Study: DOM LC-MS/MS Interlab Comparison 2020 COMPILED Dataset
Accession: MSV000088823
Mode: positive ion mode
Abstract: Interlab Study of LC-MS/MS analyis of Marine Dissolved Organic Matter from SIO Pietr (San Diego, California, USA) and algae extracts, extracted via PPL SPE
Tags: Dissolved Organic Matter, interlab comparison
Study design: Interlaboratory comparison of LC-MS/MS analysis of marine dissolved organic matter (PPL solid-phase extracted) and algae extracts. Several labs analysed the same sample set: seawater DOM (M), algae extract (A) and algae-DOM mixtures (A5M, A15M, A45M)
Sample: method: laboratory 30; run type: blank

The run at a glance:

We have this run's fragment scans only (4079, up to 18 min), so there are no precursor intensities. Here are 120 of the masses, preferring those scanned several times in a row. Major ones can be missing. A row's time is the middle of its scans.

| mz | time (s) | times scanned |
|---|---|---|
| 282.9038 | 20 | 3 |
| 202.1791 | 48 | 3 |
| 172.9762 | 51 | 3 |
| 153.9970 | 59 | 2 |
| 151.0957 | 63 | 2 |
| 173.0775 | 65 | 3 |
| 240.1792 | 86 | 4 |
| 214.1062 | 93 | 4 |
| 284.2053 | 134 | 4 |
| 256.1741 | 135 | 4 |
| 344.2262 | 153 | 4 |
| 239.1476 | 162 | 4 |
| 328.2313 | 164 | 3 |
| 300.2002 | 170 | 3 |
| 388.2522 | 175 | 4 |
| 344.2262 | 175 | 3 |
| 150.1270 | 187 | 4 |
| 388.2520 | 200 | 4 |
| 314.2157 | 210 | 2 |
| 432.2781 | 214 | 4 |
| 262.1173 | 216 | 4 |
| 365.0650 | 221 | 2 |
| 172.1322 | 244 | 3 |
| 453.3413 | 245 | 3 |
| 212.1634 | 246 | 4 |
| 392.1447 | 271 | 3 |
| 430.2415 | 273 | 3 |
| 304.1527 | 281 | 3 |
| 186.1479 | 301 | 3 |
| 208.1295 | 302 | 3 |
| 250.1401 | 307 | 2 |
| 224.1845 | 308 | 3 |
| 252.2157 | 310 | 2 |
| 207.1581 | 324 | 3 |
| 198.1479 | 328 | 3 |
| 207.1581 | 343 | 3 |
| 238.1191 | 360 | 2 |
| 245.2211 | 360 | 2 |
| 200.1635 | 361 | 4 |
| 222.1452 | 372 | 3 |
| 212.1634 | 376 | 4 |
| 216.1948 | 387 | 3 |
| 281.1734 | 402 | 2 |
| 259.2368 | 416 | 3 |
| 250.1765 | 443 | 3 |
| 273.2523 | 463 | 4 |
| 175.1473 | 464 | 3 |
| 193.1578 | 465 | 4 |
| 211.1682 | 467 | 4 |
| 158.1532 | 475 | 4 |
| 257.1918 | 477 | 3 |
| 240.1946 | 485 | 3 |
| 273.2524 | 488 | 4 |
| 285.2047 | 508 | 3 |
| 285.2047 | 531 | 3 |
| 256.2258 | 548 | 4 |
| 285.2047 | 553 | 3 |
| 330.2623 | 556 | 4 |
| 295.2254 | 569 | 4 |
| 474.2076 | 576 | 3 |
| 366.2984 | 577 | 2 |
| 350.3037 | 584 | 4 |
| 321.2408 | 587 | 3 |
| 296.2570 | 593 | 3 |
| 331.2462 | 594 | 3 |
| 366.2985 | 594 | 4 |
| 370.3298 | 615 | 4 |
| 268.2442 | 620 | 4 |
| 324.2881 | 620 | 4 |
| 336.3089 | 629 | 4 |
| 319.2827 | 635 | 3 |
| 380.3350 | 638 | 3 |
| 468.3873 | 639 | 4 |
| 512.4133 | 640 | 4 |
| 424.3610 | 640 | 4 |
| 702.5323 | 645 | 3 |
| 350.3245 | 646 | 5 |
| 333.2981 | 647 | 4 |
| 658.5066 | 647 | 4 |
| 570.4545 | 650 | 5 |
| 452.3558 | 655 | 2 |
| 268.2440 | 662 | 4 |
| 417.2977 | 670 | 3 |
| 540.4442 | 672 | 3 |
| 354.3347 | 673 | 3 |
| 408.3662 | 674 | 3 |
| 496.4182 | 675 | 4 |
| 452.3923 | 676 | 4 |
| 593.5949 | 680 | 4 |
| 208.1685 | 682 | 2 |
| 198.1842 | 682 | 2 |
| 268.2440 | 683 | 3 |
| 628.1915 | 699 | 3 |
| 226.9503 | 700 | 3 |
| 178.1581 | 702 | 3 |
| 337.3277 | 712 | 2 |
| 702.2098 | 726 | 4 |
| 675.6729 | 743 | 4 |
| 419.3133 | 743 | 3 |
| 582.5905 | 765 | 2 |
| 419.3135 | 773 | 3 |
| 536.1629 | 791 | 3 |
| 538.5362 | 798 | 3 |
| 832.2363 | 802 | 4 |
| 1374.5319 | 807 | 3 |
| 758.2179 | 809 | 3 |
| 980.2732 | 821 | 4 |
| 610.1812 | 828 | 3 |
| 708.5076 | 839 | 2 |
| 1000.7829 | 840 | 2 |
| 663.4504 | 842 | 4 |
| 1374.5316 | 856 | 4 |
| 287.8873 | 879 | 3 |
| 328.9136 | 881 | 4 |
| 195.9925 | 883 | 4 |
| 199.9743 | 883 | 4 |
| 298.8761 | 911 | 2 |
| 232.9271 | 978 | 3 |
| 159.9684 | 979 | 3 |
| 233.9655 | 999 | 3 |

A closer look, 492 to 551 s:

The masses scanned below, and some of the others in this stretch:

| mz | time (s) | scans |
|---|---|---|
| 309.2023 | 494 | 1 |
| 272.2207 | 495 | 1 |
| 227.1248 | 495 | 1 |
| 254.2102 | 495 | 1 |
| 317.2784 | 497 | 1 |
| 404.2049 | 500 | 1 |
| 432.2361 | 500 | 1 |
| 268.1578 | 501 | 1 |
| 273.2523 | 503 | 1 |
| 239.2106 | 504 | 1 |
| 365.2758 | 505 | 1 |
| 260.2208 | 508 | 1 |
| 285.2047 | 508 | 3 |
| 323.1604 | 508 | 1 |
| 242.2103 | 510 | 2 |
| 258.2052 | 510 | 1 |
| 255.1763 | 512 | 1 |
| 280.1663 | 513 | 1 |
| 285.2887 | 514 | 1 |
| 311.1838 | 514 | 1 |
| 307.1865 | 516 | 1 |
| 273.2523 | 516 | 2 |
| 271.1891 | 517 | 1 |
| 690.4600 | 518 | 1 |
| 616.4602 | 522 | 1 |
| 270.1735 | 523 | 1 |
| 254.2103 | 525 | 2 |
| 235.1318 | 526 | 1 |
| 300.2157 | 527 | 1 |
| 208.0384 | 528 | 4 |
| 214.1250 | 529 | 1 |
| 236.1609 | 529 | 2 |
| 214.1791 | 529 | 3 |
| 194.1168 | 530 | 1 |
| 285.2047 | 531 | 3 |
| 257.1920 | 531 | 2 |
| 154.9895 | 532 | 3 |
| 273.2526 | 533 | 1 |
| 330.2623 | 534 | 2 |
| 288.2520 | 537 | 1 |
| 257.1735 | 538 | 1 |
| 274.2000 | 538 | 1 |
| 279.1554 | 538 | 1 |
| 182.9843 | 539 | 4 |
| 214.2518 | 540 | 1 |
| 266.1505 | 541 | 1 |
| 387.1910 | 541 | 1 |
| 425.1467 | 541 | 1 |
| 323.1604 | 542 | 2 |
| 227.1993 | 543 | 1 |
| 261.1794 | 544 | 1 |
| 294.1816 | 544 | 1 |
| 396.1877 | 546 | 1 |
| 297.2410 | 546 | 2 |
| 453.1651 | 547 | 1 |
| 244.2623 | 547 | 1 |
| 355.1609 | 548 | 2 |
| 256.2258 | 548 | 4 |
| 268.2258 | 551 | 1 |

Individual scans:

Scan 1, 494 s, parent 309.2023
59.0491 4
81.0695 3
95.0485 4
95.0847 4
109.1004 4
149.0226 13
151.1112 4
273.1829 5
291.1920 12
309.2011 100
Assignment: Precursor loses H2O to 291.1920. By mass alone: 109.1004 C8H13+, 95.0847 C7H11+, 95.0485 C6H7O+, 81.0695 C6H9+, 59.0491 C3H7O+.

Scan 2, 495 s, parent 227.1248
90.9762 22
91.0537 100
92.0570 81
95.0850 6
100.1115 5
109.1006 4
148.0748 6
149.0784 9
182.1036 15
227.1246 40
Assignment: The ion is C15H16NO+. The selected precursor is its M+1 isotope peak.

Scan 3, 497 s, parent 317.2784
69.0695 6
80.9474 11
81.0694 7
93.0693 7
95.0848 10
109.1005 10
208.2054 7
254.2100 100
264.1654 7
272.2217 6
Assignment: Best ion formula, uncertain: C17H37N2O3+. Another ion of the same compound would help confirm this.
Fragment ions:
69.0695 C5H9+
81.0694 C6H9+
93.0693 C7H9+
95.0848 C7H11+
109.1005 C8H13+
208.2054 C14H26N+
254.2100 C15H28NO2+

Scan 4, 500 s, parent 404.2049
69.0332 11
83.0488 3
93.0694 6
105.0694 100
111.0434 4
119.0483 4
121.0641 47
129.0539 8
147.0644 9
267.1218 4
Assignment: C22H30NO6+; most likely C22H26O6 as [M+NH4]+. No structure assigned.
Fragment ions:
69.0332 C4H5O+
93.0694 C7H9+
105.0694 C8H9+
111.0434 C6H7O2+
121.0641 C8H9O+
129.0539 C6H9O3+
147.0644 C6H11O4+
267.1218 C14H19O5+ loss of C8H11NO
Ranked candidates for C22H26O6 [M+NH4]+:
Cc1ccc(C2OC3COC(c4ccc(C)cc4)OC3C(C(O)CO)O2)cc1: 0.47
Cc1ccc(C2OCC(C(O)C(O)C3COC(c4ccc(C)cc4)O3)O2)cc1: 0.09
Cc1ccccc1C1OC2COC(c3ccccc3C)OC2C(C(O)CO)O1: 0.04
Cc1ccc(C2OCC(C3OC(c4ccc(C)cc4)OC3C(O)CO)O2)cc1: 0.03
something else: 0.37

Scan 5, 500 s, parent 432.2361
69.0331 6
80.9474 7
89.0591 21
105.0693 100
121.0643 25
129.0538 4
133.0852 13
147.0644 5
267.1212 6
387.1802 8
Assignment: C24H34NO6+; most likely C24H30O6 as [M+NH4]+. No structure assigned.
Fragment ions:
69.0331 C4H5O+
105.0693 C8H9+
121.0643 C8H9O+
147.0644 C6H11O4+
267.1212 C14H19O5+ loss of C10H15NO
Ranked candidates for C24H30O6 [M+NH4]+:
Cc1ccc(C2OC3COC(c4ccc(C(C)C)cc4)OC3C(C(O)CO)O2)cc1 (in silico): 0.11
something else: 0.89

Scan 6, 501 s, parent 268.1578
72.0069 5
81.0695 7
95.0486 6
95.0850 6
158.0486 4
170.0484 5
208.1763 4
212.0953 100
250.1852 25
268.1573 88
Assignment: Precursor loses C4H8 to 212.0953. By mass alone: 95.0850 C7H11+, 81.0695 C6H9+.

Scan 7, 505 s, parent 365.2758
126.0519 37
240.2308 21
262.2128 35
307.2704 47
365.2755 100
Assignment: [M+Na]+ of C19H38N2O3: Lauramidopropyl betaine, CCCCCCCCCCCC(=O)NCCC[N+](C)(C)CC(=O)[O-], or an isomer much like it.
Fragment ions:
126.0519 C4H9NNaO2+
240.2308 C15H30NO+ loss of C4H8NNaO2
262.2128 C15H29NNaO+ loss of C4H9NO2
307.2704 C17H36N2NaO+ loss of C2H2O2
365.2755 precursor

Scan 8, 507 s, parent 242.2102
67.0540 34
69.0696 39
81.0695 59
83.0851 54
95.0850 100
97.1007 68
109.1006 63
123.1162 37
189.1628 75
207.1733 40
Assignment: The ion is C14H28NO2+.
Fragment ions:
67.0540 C5H7+ loss of C9H21NO2
69.0696 C5H9+ loss of C9H19NO2
81.0695 C6H9+ loss of C8H19NO2
83.0851 C6H11+ loss of C8H17NO2
95.0850 C7H11+ loss of C7H17NO2
97.1007 C7H13+ loss of C7H15NO2
109.1006 C8H13+ loss of C6H15NO2
123.1162 C9H15+ loss of C5H13NO2
189.1628 C14H21+ loss of 2 H2O + NH3
207.1733 C14H23O+ loss of H2O + NH3

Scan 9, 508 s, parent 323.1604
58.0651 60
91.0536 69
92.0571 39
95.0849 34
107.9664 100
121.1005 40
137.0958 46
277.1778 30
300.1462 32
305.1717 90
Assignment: C16H28KO4+; most likely C16H28O4 as [M+K]+. No structure assigned. Another ion of the same compound would help confirm this.
Fragment ions:
91.0536 C7H7+
95.0849 C7H11+
121.1005 C9H13+
137.0958 C9H13O+ loss of C7H15KO3

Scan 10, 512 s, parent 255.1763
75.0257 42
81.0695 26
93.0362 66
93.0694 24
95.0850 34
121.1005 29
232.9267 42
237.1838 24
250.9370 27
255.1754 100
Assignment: By mass alone: 121.1005 C9H13+, 95.0850 C7H11+, 93.0694 C7H9+, 81.0695 C6H9+.

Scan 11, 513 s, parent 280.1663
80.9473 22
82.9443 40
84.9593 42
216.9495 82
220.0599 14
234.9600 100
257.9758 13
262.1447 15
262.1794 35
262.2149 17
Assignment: The ion is C14H27KNO2+. Another ion of the same compound would help confirm this.

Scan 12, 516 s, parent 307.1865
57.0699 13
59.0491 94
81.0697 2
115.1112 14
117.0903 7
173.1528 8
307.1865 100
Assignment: The ion is C16H28NaO4+. Another ion of the same compound would help confirm this.
Fragment ions:
57.0699 C4H9+
59.0491 C3H7O+
115.1112 C7H15O+ loss of C9H13NaO3
117.0903 C6H13O2+ loss of C10H15NaO2
173.1528 C10H21O2+ loss of C6H7NaO2
307.1865 precursor

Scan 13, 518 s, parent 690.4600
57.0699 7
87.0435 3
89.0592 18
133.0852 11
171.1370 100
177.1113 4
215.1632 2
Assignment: Likely CCCCCCCC(=O)OCCOCCOCCOCCOCCOCCOCCOCCOCCOCCOCCOCCO (C32H64O14, [M+NH4]+). Likely class: Fatty Acyls.
Fragment ions:
57.0699 C4H9+ (*CCCC)
89.0592 C4H9O2+ (*CCOCCO)
133.0852 C6H13O3+ (*CCOCCOCCO)
171.1370 C10H19O2+ (*CCOC(=O)CCCCCCC)
177.1113 C8H17O4+ (*CCOCCOCCOCCO)
Ranked candidates for C32H64O14 [M+NH4]+:
CCCCCCCC(=O)OCCOCCOCCOCCOCCOCCOCCOCCOCCOCCOCCOCCO: 0.75
something else: 0.25

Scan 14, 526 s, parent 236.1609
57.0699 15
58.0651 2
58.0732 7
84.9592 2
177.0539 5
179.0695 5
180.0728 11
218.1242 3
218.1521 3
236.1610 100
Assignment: The ion is C12H23NNaO2+. Another ion of the same compound would help confirm this.

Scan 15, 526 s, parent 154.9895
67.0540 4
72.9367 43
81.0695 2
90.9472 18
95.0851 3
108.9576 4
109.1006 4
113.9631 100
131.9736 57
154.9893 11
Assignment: Reads as inorganic or metal-containing ion.

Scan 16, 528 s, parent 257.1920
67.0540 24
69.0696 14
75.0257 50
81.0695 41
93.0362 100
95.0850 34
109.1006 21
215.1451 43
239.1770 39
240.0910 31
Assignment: Likely aluminium adduct ion: AlC13H28NO2+.

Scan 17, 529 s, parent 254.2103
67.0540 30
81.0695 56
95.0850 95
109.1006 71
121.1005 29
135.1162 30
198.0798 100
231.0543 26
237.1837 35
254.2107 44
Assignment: The ion is C15H28NO2+.
Fragment ions:
67.0540 C5H7+ loss of C10H21NO2
81.0695 C6H9+ loss of C9H19NO2
95.0850 C7H11+ loss of C8H17NO2
109.1006 C8H13+ loss of C7H15NO2
121.1005 C9H13+ loss of C6H15NO2
135.1162 C10H15+ loss of C5H13NO2
237.1837 C15H25O2+ loss of NH3
254.2107 precursor

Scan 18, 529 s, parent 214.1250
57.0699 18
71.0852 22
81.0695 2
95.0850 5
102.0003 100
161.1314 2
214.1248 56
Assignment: The ion is C11H20NOS+.
Fragment ions:
57.0699 C4H9+ loss of C7H11NOS
71.0852 C5H11+ loss of C6H9NOS
95.0850 C7H11+ loss of C4H9NOS
102.0003 C3H4NOS+ loss of C8H16
214.1248 precursor

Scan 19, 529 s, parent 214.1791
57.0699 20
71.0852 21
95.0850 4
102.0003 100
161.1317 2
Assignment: The ion is C12H24NO2+. Some main peaks are unassigned, so the spectrum may be mixed.

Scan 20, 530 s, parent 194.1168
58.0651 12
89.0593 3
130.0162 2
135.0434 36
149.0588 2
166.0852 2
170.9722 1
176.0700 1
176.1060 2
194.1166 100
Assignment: C11H16NO2+; most likely C11H16NO2 as [M]+. No structure assigned.
Fragment ions:
58.0651 C3H8N+ loss of C8H8O2
135.0434 C8H7O2+ loss of C3H9N
149.0588 C9H9O2+ loss of C2H7N
166.0852 C9H12NO2+ loss of C2H4
176.1060 C11H14NO+ loss of H2O
194.1166 precursor
Ranked candidates for C11H16NO2 [M]+:
(4-carboxyphenyl)methyl-trimethylazanium, C[N+](C)(C)Cc1ccc(C(=O)O)cc1: 0.51
(3-carboxyphenyl)methyl-trimethylazanium, C[N+](C)(C)Cc1cccc(C(=O)O)c1: 0.06
something else: 0.43

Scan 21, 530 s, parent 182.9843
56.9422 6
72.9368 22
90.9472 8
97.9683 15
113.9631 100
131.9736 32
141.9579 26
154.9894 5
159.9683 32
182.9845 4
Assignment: Reads as inorganic or metal-containing ion.

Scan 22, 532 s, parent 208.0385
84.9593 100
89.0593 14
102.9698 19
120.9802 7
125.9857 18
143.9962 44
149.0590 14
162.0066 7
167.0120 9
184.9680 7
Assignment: Reads as inorganic or metal-containing ion. This scan alone may not settle the call.

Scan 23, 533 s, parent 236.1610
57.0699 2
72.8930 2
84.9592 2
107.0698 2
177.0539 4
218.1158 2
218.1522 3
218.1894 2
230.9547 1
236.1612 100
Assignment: The ion is C12H23NNaO2+. Another ion of the same compound would help confirm this.

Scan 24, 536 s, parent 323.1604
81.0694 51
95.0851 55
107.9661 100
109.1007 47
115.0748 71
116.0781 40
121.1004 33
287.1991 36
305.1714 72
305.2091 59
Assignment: By mass alone: 121.1004 C9H13+, 115.0748 C6H11O2+, 109.1007 C8H13+, 95.0851 C7H11+, 81.0694 C6H9+.

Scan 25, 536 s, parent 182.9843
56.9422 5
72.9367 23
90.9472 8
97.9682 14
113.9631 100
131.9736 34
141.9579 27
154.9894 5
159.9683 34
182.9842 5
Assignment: Reads as inorganic or metal-containing ion.

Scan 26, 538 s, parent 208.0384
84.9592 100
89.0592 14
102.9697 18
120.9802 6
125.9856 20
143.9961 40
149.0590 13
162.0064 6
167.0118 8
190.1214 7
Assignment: Reads as inorganic or metal-containing ion.

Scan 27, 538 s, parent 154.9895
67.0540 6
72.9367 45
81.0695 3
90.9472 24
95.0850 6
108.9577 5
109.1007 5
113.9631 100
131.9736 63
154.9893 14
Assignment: Reads as inorganic or metal-containing ion.

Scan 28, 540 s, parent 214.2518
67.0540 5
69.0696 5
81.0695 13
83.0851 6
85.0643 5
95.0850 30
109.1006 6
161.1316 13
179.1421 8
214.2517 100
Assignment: Best ion formula, uncertain: C14H32N+.

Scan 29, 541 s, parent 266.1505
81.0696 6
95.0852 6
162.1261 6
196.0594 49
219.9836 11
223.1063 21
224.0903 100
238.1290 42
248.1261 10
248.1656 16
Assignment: Best ion formula, uncertain: C13H25KNO2+. Another ion of the same compound would help confirm this.

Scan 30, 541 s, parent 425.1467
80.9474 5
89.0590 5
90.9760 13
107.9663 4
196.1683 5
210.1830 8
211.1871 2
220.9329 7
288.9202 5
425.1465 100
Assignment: By mass alone: 89.0590 C4H9O2+. Often a marker: 89.0590 (polyethylene glycol unit); isomers are possible.

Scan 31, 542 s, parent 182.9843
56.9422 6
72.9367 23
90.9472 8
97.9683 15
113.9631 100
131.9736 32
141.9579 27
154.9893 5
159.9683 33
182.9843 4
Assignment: Reads as inorganic or metal-containing ion.

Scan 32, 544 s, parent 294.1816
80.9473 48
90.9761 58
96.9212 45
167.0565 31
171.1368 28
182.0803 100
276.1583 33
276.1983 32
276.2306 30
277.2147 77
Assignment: The ion is C15H29KNO2+. Another ion of the same compound would help confirm this.

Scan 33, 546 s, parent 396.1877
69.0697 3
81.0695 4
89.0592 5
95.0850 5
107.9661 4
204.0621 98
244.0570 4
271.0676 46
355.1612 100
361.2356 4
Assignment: Best ion formula, uncertain: C20H27N3NaO4+.
Fragment ions:
81.0695 C6H9+
95.0850 C7H11+
204.0621 C9H11NNaO3+ loss of C11H16N2O
271.0676 C12H12N2NaO4+ loss of C8H15N
355.1612 C18H24N2NaO4+ loss of C2H3N

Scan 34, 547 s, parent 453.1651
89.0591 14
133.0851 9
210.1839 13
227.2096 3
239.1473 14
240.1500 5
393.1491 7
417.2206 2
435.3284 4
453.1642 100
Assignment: By mass alone: 133.0851 C6H13O3+, 89.0591 C4H9O2+. Often a marker: 133.0851 (polyethylene glycol unit), 89.0591 (polyethylene glycol unit); isomers are possible.

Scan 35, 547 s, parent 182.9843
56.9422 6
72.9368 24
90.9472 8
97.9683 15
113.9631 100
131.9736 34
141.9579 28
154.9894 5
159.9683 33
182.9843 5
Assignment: Reads as inorganic or metal-containing ion.

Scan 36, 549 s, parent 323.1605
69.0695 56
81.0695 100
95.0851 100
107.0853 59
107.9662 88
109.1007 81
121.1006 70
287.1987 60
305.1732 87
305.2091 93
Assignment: Best ion formula, uncertain: C16H28KO4+. Another ion of the same compound would help confirm this.
Fragment ions:
69.0695 C5H9+
81.0695 C6H9+
95.0851 C7H11+
107.0853 C8H11+
109.1007 C8H13+
121.1006 C9H13+

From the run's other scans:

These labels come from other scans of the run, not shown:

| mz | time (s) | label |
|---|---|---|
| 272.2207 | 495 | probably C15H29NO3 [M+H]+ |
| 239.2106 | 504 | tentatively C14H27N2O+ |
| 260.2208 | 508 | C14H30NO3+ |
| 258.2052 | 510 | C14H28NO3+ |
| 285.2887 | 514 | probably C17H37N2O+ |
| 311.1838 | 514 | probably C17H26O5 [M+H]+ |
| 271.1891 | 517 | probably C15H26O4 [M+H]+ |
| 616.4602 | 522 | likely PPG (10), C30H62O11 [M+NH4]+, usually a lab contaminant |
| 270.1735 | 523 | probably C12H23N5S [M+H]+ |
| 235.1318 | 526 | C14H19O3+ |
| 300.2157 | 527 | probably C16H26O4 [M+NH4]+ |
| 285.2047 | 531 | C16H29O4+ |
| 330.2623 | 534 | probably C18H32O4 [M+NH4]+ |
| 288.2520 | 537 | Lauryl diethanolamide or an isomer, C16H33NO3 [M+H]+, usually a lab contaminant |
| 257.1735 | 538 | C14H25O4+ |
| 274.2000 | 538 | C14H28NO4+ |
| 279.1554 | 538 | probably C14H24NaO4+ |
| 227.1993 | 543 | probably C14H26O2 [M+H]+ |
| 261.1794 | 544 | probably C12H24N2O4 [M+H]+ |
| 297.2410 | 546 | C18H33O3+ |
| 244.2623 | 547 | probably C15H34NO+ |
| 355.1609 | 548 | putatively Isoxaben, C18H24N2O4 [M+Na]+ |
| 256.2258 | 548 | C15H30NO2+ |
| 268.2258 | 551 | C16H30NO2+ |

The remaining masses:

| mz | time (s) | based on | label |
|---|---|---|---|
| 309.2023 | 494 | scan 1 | unassigned |
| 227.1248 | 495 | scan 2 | perhaps an isotope peak of C15H16NO+ |
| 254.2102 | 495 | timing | probably [M+H-H2O]+ of the molecule that gives 272.2207 (C15H29NO3) |
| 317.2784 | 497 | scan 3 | tentatively C17H37N2O3+ |
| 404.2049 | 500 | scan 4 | probably C22H26O6 [M+NH4]+ |
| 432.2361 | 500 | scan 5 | probably C24H30O6 [M+NH4]+ |
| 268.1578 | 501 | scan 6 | unassigned |
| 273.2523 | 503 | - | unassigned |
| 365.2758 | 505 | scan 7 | Lauramidopropyl betaine or an isomer, C19H38N2O3 [M+Na]+, usually a lab contaminant |
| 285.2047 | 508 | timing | probably [M+H]+ of the molecule that gives 323.1604 (C16H28O4) |
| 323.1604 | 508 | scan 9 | probably C16H28O4 [M+K]+ |
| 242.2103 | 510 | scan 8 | C14H28NO2+ |
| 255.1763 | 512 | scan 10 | unassigned |
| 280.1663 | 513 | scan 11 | probably C14H27KNO2+ |
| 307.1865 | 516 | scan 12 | probably C16H28NaO4+ |
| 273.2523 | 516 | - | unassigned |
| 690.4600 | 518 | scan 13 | likely CCCCCCCC(=O)OCCOCCOCCOCCOCCOCCOCCOCCOCCOCCOCCOCCO, C32H64O14 [M+NH4]+, usually a lab contaminant |
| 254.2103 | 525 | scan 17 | C15H28NO2+ |
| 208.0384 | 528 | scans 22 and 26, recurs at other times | probably an inorganic or metal-containing ion (perhaps background, or a peak's tail) |
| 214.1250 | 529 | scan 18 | C11H20NOS+ |
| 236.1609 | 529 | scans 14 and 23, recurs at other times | probably C12H23NNaO2+ (perhaps background, or a peak's tail) |
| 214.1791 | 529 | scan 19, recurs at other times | probably C12H24NO2+ (the spectrum may be mixed) (perhaps background, or a peak's tail) |
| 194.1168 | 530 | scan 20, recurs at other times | probably C11H16NO2 [M]+ (perhaps background, or a peak's tail) |
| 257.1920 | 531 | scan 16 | probably an aluminium adduct ion |
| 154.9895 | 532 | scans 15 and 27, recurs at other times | probably an inorganic or metal-containing ion (perhaps background, or a peak's tail) |
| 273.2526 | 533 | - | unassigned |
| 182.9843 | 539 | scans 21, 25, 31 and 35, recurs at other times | probably an inorganic or metal-containing ion (perhaps background, or a peak's tail) |
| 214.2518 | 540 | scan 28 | tentatively C14H32N+ |
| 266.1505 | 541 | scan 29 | tentatively C13H25KNO2+ |
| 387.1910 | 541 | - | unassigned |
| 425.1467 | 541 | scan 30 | unassigned |
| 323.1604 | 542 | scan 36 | tentatively C16H28KO4+ |
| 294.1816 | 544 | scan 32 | probably C15H29KNO2+ |
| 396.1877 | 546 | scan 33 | tentatively C20H27N3NaO4+ |
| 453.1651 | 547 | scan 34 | unassigned |

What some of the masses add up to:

- At 495 s, 2 masses probably come from one molecule, C15H29NO3: 272.2207 [M+H]+ and 254.2102 [M+H-H2O]+.
- At 508 s, 2 masses probably come from one molecule, C16H28O4: 323.1604 [M+K]+ and 285.2047 [M+H]+.